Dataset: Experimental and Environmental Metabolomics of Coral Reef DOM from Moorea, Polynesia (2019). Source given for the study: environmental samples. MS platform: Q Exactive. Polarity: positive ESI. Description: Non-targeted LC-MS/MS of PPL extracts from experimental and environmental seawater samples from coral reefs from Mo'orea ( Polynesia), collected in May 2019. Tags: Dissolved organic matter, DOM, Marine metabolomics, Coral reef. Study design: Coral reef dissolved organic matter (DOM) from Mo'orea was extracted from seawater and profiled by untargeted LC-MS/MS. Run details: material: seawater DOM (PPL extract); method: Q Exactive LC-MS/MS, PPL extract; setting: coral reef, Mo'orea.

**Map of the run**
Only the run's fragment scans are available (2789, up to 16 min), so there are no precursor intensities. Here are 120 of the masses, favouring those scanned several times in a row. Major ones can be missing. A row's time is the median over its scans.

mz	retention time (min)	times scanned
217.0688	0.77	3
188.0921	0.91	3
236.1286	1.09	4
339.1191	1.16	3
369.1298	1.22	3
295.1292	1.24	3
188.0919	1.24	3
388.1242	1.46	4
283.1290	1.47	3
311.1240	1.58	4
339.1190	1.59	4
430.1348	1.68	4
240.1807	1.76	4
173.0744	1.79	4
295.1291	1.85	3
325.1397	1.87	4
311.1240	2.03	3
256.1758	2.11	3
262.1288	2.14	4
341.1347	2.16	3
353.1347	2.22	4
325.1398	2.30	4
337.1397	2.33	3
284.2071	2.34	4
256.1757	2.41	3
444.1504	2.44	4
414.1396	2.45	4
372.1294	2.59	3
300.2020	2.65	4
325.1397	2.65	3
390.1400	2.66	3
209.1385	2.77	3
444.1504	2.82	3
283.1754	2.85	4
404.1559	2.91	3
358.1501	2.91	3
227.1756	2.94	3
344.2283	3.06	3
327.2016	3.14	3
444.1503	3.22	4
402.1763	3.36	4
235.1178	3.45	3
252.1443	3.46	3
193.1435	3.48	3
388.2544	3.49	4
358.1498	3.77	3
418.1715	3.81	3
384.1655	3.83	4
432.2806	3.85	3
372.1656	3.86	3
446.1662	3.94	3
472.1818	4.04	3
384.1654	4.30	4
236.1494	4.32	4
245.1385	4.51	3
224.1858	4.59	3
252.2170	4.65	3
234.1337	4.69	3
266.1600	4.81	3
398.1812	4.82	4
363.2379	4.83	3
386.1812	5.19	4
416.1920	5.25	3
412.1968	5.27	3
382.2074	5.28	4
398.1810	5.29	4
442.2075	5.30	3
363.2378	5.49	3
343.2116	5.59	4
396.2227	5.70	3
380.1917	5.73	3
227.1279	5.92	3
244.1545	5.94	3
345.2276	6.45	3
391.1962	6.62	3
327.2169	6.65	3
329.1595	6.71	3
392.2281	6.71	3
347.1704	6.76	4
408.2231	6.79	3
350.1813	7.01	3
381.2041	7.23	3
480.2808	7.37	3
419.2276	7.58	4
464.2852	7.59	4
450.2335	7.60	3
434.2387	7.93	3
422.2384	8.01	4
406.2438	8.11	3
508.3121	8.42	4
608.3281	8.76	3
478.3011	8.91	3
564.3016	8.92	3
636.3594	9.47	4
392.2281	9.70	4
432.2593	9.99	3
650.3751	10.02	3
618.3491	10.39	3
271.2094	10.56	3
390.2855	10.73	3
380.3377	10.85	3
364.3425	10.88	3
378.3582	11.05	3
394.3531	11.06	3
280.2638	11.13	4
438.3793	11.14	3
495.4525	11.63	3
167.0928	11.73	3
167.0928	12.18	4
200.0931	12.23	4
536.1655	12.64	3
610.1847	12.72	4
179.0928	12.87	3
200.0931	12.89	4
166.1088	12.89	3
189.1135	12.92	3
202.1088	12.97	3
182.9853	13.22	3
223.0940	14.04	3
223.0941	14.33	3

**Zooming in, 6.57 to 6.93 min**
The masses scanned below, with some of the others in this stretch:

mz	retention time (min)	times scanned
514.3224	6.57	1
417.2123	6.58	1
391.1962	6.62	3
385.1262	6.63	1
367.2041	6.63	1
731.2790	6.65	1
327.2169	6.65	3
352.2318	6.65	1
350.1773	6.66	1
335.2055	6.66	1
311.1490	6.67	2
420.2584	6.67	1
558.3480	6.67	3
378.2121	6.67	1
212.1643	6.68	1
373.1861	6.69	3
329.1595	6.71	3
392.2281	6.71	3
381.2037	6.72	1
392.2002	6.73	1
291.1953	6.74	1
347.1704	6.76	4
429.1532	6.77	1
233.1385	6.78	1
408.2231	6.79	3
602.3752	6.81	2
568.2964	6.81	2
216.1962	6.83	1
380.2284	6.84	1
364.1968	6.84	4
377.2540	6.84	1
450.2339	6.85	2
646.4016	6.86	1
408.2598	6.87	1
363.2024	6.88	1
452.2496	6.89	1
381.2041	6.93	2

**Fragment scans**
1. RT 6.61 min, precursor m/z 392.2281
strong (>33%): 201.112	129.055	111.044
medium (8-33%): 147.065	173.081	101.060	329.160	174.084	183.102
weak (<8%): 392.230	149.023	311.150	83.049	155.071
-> [M+NH4]+ of C18H30O8; a weak lead is 6-[6-(5-carboxypentanoyloxy)hexoxy]-6-oxohexanoic acid, O=C(O)CCCCC(=O)OCCCCCCOC(=O)CCCCC(=O)O or something close to it. Class: Carboxylic acids and derivatives.
Peak assignments: 83.049 C5H7O+ | 101.060 C5H9O2+ | 111.044 C6H7O2+ | 149.023 C8H5O3+ | 173.081 C8H13O4+ | 183.102 C10H15O3+ | 201.112 C10H17O4+ | 329.160 C16H25O7+ | 392.230 C18H34NO8+ (precursor)
Ranked candidates for C18H30O8 [M+NH4]+: 6-[6-(5-carboxypentanoyloxy)hexoxy]-6-oxohexanoic acid, O=C(O)CCCCC(=O)OCCCCCCOC(=O)CCCCC(=O)O (0.11) | CCOC(=O)CCCCC(=O)OCCCCOC(=O)CCCCC(=O)O (in silico) (0.05) | something else (0.84)

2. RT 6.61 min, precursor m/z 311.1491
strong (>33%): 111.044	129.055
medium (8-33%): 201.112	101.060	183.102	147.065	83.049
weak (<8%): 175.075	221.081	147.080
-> C16H23O6+; most likely C16H22O6 as [M+H]+. No structure assigned. This scan alone may not settle the call.
Peak assignments: 83.049 C5H7O+ | 101.060 C5H9O2+ | 111.044 C6H7O2+ | 175.075 C11H11O2+ | 183.102 C10H15O3+ | 201.112 C10H17O4+ | 221.081 C12H13O4+ (C4H10O2 lost)

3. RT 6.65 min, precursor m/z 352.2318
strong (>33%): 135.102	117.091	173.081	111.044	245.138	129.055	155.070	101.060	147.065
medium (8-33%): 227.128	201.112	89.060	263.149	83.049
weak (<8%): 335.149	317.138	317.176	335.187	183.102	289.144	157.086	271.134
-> C16H34NO7+; most likely C16H30O7 as [M+NH4]+. No structure assigned. Class: Fatty Acyls.
Peak assignments: 83.049 C5H7O+ | 89.060 C4H9O2+ | 101.060 C5H9O2+ | 111.044 C6H7O2+ | 117.091 C6H13O2+ | 135.102 C6H15O3+ | 155.070 C8H11O3+ | 173.081 C8H13O4+ | 183.102 C10H15O3+ | 263.149 C12H23O6+ (C4H11NO lost)

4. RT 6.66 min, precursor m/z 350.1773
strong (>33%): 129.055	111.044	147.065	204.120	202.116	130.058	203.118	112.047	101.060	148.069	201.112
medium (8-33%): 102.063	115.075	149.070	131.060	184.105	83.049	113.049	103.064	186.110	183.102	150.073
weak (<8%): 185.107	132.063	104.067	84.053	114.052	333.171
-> Probably not a sample metabolite as such: magnesium adduct ion, MgC12H28N3O7+.

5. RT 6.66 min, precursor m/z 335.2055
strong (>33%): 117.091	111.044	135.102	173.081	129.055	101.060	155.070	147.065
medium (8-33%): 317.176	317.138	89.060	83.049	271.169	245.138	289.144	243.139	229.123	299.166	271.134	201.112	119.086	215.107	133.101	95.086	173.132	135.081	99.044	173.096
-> Comes out with scan 3, and the two masses fit one molecule, C16H30O7, as [M+NH4]+ there and [M+H]+ here. The ion is then C16H31O7+.
Peak assignments: 83.049 C5H7O+ | 89.060 C4H9O2+ | 95.086 C7H11+ | 99.044 C5H7O2+ | 101.060 C5H9O2+ | 111.044 C6H7O2+ | 117.091 C6H13O2+ | 119.086 C9H11+ | 133.101 C10H13+ | 135.081 C9H11O+ | 135.102 C6H15O3+ | 155.070 C8H11O3+ | 173.081 C8H13O4+ | 173.096 C12H13O+ | 173.132 C13H17+ | 201.112 C10H17O4+ | 245.138 C12H21O5+ (C4H10O2 lost)

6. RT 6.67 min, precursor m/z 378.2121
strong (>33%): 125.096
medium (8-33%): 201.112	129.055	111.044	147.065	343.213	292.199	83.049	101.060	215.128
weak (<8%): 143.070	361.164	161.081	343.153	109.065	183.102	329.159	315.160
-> C17H32NO8+; most likely C17H28O8 as [M+NH4]+. No structure assigned. Class: Carboxylic acids and derivatives.
Peak assignments: 83.049 C5H7O+ | 101.060 C5H9O2+ | 109.065 C7H9O+ | 111.044 C6H7O2+ | 125.096 C8H13O+ | 143.070 C7H11O3+ | 161.081 C7H13O4+ | 201.112 C10H17O4+ | 215.128 C11H19O4+

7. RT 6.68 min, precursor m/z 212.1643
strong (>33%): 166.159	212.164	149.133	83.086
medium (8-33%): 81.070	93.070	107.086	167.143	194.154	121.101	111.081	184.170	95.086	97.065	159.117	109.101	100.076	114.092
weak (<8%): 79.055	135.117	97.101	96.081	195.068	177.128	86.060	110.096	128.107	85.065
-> Composition C12H22NO2+; not identified further.
Peak assignments: 79.055 C6H7+ | 81.070 C6H9+ | 83.086 C6H11+ | 85.065 C5H9O+ | 86.060 C4H8NO+ | 93.070 C7H9+ | 95.086 C7H11+ | 96.081 C6H10N+ | 97.065 C6H9O+ | 97.101 C7H13+ | 100.076 C5H10NO+ | 107.086 C8H11+ | 109.101 C8H13+ | 110.096 C7H12N+ | 111.081 C7H11O+ | 114.092 C6H12NO+ (C6H10O lost) | 121.101 C9H13+ (C3H9NO2 lost) | 128.107 C7H14NO+ (C5H8O lost) | 135.117 C10H15+ (C2H7NO2 lost) | 149.133 C11H17+ (CH5NO2 lost) | 159.117 C12H15+ (2 H2O + NH3 lost) | 166.159 C11H20N+ (CH2O2 lost) | 167.143 C11H19O+ (CH3NO lost) | 177.128 C12H17O+ (H2O + NH3 lost) | 184.170 C11H22NO+ (CO lost) | 194.154 C12H20NO+ (H2O lost) | 212.164 C12H22NO2+ (precursor)

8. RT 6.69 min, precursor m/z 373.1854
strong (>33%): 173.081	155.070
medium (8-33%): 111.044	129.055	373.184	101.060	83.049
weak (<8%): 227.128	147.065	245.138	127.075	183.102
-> C18H29O8+; most likely C18H28O8 as [M+H]+. No structure assigned.
Peak assignments: 83.049 C5H7O+ | 101.060 C5H9O2+ | 111.044 C6H7O2+ | 155.070 C8H11O3+ | 173.081 C8H13O4+ | 227.128 C12H19O4+ | 245.138 C12H21O5+ | 373.184 C18H29O8+ (precursor)
Ranked candidates for C18H28O8 [M+H]+: O=C1CCCCC(=O)OCCOC(=O)CCCCC(=O)OCCCCO1 (in silico) (0.12) | O=C1CCCCC(=O)OCCCCOC(=O)CCC(=O)OCCCCO1 (in silico) (0.03) | something else (0.85)

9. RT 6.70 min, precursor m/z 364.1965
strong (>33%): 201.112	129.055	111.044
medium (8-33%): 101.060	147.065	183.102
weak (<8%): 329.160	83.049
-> [M+NH4]+ of C16H26O8; a weak lead is 6-[4-(5-carboxypentanoyloxy)butoxy]-6-oxohexanoic acid, O=C(O)CCCCC(=O)OCCCCOC(=O)CCCCC(=O)O or something close to it. Class: Carboxylic acids and derivatives.
Peak assignments: 83.049 C5H7O+ | 101.060 C5H9O2+ | 111.044 C6H7O2+ | 183.102 C10H15O3+ | 201.112 C10H17O4+ | 329.160 C16H25O7+ (H2O + NH3 lost)
Ranked candidates for C16H26O8 [M+NH4]+: 6-[4-(5-carboxypentanoyloxy)butoxy]-6-oxohexanoic acid, O=C(O)CCCCC(=O)OCCCCOC(=O)CCCCC(=O)O (0.41) | 6-[3-(5-carboxypentanoyloxy)butoxy]-6-oxohexanoic acid, CC(CCOC(=O)CCCCC(=O)O)OC(=O)CCCCC(=O)O (0.15) | something else (0.44)

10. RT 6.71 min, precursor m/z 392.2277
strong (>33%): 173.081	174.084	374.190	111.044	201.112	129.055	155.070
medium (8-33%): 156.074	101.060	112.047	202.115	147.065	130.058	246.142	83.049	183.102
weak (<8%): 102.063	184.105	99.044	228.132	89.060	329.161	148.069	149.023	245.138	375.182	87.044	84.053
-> C18H34NO8+; most likely C18H30O8 as [M+NH4]+. No structure assigned.
Peak assignments: 83.049 C5H7O+ | 89.060 C4H9O2+ | 99.044 C5H7O2+ | 101.060 C5H9O2+ | 111.044 C6H7O2+ | 149.023 C8H5O3+ | 155.070 C8H11O3+ | 173.081 C8H13O4+ | 183.102 C10H15O3+ | 201.112 C10H17O4+

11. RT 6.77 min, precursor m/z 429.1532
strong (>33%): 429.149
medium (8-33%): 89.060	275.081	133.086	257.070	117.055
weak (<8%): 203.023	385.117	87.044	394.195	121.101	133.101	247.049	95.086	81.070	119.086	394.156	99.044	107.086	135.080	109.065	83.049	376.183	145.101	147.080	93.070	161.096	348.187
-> Fragments with one fitting formula: 145.101 C11H13+, 135.080 C9H11O+, 133.101 C10H13+, 133.086 C6H13O3+, 121.101 C9H13+, 119.086 C9H11+, 117.055 C5H9O3+, 109.065 C7H9O+, 107.086 C8H11+, 99.044 C5H7O2+, 95.086 C7H11+, 93.070 C7H9+, 89.060 C4H9O2+, 87.044 C4H7O2+, 83.049 C5H7O+, 81.070 C6H9+.

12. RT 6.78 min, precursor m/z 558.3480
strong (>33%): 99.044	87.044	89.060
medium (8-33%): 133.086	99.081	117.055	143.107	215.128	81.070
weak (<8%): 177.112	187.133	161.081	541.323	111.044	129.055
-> C25H52NO12+; most likely C25H48O12 as [M+NH4]+. No structure assigned.
Peak assignments: 81.070 C6H9+ | 87.044 C4H7O2+ | 89.060 C4H9O2+ | 99.044 C5H7O2+ | 99.081 C6H11O+ | 111.044 C6H7O2+ | 117.055 C5H9O3+ | 133.086 C6H13O3+ | 143.107 C8H15O2+ | 161.081 C7H13O4+ | 177.112 C8H17O4+ | 187.133 C10H19O3+ | 215.128 C11H19O4+ | 541.323 C25H49O12+ (NH3 lost)

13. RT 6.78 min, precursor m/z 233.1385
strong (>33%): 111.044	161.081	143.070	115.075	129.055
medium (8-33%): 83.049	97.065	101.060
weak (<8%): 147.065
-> C11H21O5+; most likely C11H20O5 as [M+H]+. No structure assigned.
Peak assignments: 83.049 C5H7O+ | 97.065 C6H9O+ | 101.060 C5H9O2+ | 111.044 C6H7O2+ | 115.075 C6H11O2+ | 143.070 C7H11O3+ (C4H10O2 lost) | 161.081 C7H13O4+ (C4H8O lost)
Ranked candidates for C11H20O5 [M+H]+: 6-O-(4-hydroxybutyl) 1-O-methyl hexanedioate, COC(=O)CCCCC(=O)OCCCCO (0.15) | 7-(4-hydroxybutoxy)-7-oxoheptanoic acid, O=C(O)CCCCCC(=O)OCCCCO (0.15) | neopentyl glycol adipate, CC(C)(CO)COC(=O)CCCCC(=O)O (0.03) | something else (0.67)

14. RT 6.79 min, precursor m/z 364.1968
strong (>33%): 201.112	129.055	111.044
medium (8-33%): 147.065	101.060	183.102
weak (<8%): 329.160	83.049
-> [M+NH4]+ of C16H26O8; a weak lead is 6-[4-(5-carboxypentanoyloxy)butoxy]-6-oxohexanoic acid, O=C(O)CCCCC(=O)OCCCCOC(=O)CCCCC(=O)O or something close to it. Class: Carboxylic acids and derivatives.
Peak assignments: 83.049 C5H7O+ | 101.060 C5H9O2+ | 111.044 C6H7O2+ | 183.102 C10H15O3+ | 201.112 C10H17O4+ | 329.160 C16H25O7+ (H2O + NH3 lost)
Ranked candidates for C16H26O8 [M+NH4]+: 6-[4-(5-carboxypentanoyloxy)butoxy]-6-oxohexanoic acid, O=C(O)CCCCC(=O)OCCCCOC(=O)CCCCC(=O)O (0.41) | 6-[3-(5-carboxypentanoyloxy)butoxy]-6-oxohexanoic acid, CC(CCOC(=O)CCCCC(=O)O)OC(=O)CCCCC(=O)O (0.15) | something else (0.44)

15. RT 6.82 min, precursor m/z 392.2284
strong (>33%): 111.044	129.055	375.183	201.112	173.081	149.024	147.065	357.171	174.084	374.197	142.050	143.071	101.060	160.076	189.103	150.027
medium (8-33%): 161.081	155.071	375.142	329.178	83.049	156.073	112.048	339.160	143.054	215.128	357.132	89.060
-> Composition C18H34NO8+; not identified further.
Peak assignments: 83.049 C5H7O+ | 89.060 C4H9O2+ | 101.060 C5H9O2+ | 111.044 C6H7O2+ | 143.071 C7H11O3+ | 149.024 C8H5O3+ | 155.071 C8H11O3+ | 160.076 C10H10NO+ | 161.081 C7H13O4+ | 173.081 C8H13O4+ | 201.112 C10H17O4+ | 215.128 C11H19O4+

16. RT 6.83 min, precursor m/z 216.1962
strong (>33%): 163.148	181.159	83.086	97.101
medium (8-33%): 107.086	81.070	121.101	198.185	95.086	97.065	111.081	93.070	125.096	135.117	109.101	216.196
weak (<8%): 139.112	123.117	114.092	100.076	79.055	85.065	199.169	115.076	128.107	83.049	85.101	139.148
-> Composition C12H26NO2+; not identified further.
Peak assignments: 79.055 C6H7+ | 81.070 C6H9+ | 83.086 C6H11+ | 85.065 C5H9O+ | 93.070 C7H9+ | 95.086 C7H11+ | 97.065 C6H9O+ | 97.101 C7H13+ | 100.076 C5H10NO+ | 107.086 C8H11+ | 109.101 C8H13+ | 111.081 C7H11O+ | 114.092 C6H12NO+ | 121.101 C9H13+ | 123.117 C9H15+ | 135.117 C10H15+ | 139.112 C9H15O+ | 163.148 C12H19+ (2 H2O + NH3 lost) | 181.159 C12H21O+ (H2O + NH3 lost) | 198.185 C12H24NO+ (H2O lost) | 199.169 C12H23O2+ (NH3 lost) | 216.196 C12H26NO2+ (precursor)

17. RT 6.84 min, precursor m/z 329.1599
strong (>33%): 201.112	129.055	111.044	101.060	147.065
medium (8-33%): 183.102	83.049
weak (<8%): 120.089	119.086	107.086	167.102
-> Composition C16H25O7+; not identified further.
Peak assignments: 83.049 C5H7O+ | 101.060 C5H9O2+ | 111.044 C6H7O2+ | 183.102 C10H15O3+ | 201.112 C10H17O4+
Ranked candidates for C16H26O8 [M+H-H2O]+: 6-[4-(5-carboxypentanoyloxy)butoxy]-6-oxohexanoic acid, O=C(O)CCCCC(=O)OCCCCOC(=O)CCCCC(=O)O (0.16) | 6-[3-(5-carboxypentanoyloxy)butoxy]-6-oxohexanoic acid, CC(CCOC(=O)CCCCC(=O)O)OC(=O)CCCCC(=O)O (0.12) | CC(COC(=O)CCCCC(=O)O)COC(=O)CCCCC(=O)O (0.12) | something else (0.60)

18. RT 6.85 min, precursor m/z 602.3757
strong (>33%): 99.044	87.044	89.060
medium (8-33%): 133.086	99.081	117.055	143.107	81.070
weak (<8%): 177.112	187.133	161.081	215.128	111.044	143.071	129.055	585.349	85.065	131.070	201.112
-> C27H56NO13+; most likely C27H52O13 as [M+NH4]+. No structure assigned.
Peak assignments: 81.070 C6H9+ | 87.044 C4H7O2+ | 89.060 C4H9O2+ | 99.044 C5H7O2+ | 99.081 C6H11O+ | 111.044 C6H7O2+ | 117.055 C5H9O3+ | 133.086 C6H13O3+ | 143.107 C8H15O2+ | 161.081 C7H13O4+ | 177.112 C8H17O4+ | 187.133 C10H19O3+ | 215.128 C11H19O4+

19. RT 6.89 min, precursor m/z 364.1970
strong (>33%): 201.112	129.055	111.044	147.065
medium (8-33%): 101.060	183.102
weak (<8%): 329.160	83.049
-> [M+NH4]+ of C16H26O8; a weak lead is 6-[4-(5-carboxypentanoyloxy)butoxy]-6-oxohexanoic acid, O=C(O)CCCCC(=O)OCCCCOC(=O)CCCCC(=O)O or something close to it. Class: Carboxylic acids and derivatives.
Peak assignments: 83.049 C5H7O+ | 101.060 C5H9O2+ | 111.044 C6H7O2+ | 183.102 C10H15O3+ | 201.112 C10H17O4+ | 329.160 C16H25O7+ (H2O + NH3 lost)
Ranked candidates for C16H26O8 [M+NH4]+: 6-[4-(5-carboxypentanoyloxy)butoxy]-6-oxohexanoic acid, O=C(O)CCCCC(=O)OCCCCOC(=O)CCCCC(=O)O (0.41) | 6-[3-(5-carboxypentanoyloxy)butoxy]-6-oxohexanoic acid, CC(CCOC(=O)CCCCC(=O)O)OC(=O)CCCCC(=O)O (0.15) | something else (0.44)

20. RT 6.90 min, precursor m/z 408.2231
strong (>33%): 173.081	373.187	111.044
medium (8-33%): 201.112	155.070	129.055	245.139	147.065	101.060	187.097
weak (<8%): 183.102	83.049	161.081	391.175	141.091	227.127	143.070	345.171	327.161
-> C18H34NO9+; most likely C18H30O9 as [M+NH4]+. No structure assigned.
Peak assignments: 83.049 C5H7O+ | 101.060 C5H9O2+ | 111.044 C6H7O2+ | 141.091 C8H13O2+ | 155.070 C8H11O3+ | 161.081 C7H13O4+ | 173.081 C8H13O4+ | 183.102 C10H15O3+ | 187.097 C9H15O4+ | 201.112 C10H17O4+ | 245.139 C12H21O5+
Ranked candidates for C18H30O9 [M+NH4]+: O=C(O)CCCCC(=O)OCCCCOC(=O)CCCCC(=O)OCCO (in silico) (0.13) | something else (0.87)

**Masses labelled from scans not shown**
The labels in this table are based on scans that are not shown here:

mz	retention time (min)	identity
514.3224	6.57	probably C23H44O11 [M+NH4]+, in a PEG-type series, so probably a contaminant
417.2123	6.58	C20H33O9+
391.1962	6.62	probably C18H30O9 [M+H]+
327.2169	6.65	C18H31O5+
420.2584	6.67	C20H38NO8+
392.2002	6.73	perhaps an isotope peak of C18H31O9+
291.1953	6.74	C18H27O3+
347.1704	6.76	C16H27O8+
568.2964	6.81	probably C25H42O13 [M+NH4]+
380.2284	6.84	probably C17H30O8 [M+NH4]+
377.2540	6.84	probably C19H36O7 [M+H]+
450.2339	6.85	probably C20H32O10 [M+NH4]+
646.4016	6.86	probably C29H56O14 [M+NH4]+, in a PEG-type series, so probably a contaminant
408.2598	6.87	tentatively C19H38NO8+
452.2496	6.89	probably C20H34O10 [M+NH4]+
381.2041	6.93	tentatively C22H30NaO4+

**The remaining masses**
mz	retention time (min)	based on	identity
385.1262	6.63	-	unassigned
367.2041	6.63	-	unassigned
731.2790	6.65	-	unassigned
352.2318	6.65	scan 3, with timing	probably [M+NH4]+ of the molecule that gives 335.2055 (C16H30O7)
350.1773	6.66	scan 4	probably a magnesium adduct ion
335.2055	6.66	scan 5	probably C16H30O7 [M+H]+
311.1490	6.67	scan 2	probably C16H22O6 [M+H]+
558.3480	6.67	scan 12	probably C25H48O12 [M+NH4]+, in a PEG-type series, so probably a contaminant
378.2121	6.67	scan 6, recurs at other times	probably C17H28O8 [M+NH4]+ (perhaps background, or a peak's tail)
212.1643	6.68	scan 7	C12H22NO2+
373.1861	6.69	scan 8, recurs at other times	probably C18H28O8 [M+H]+ (perhaps background, or a peak's tail)
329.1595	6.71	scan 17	C16H25O7+
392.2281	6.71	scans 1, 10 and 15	tentatively 6-[6-(5-carboxypentanoyloxy)hexoxy]-6-oxohexanoic acid or an isomer, C18H30O8 [M+NH4]+, usually a lab contaminant
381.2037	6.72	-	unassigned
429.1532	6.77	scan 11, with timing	probably [M+K]+ of the molecule that gives 408.2231 (C18H30O9)
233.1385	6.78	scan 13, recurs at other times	probably C11H20O5 [M+H]+ (perhaps background, or a peak's tail)
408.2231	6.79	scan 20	probably C18H30O9 [M+NH4]+
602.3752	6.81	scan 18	probably C27H52O13 [M+NH4]+, in a PEG-type series, so probably a contaminant
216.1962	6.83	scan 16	C12H26NO2+
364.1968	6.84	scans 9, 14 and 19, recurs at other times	tentatively 6-[4-(5-carboxypentanoyloxy)butoxy]-6-oxohexanoic acid or an isomer, C16H26O8 [M+NH4]+, usually a lab contaminant (perhaps background, or a peak's tail)
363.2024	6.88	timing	probably [M+H]+ of the molecule that gives 380.2284 (C17H30O8)

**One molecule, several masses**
- At 6.66 min, 2 masses probably come from one molecule, C16H30O7: 335.2055 [M+H]+ and 352.2318 [M+NH4]+.
- At 6.79 min, 2 masses probably come from one molecule, C18H30O9: 408.2231 [M+NH4]+ and 429.1532 [M+K]+.
- At 6.84 min, 2 masses probably come from one molecule, C17H30O8: 380.2284 [M+NH4]+ and 363.2024 [M+H]+.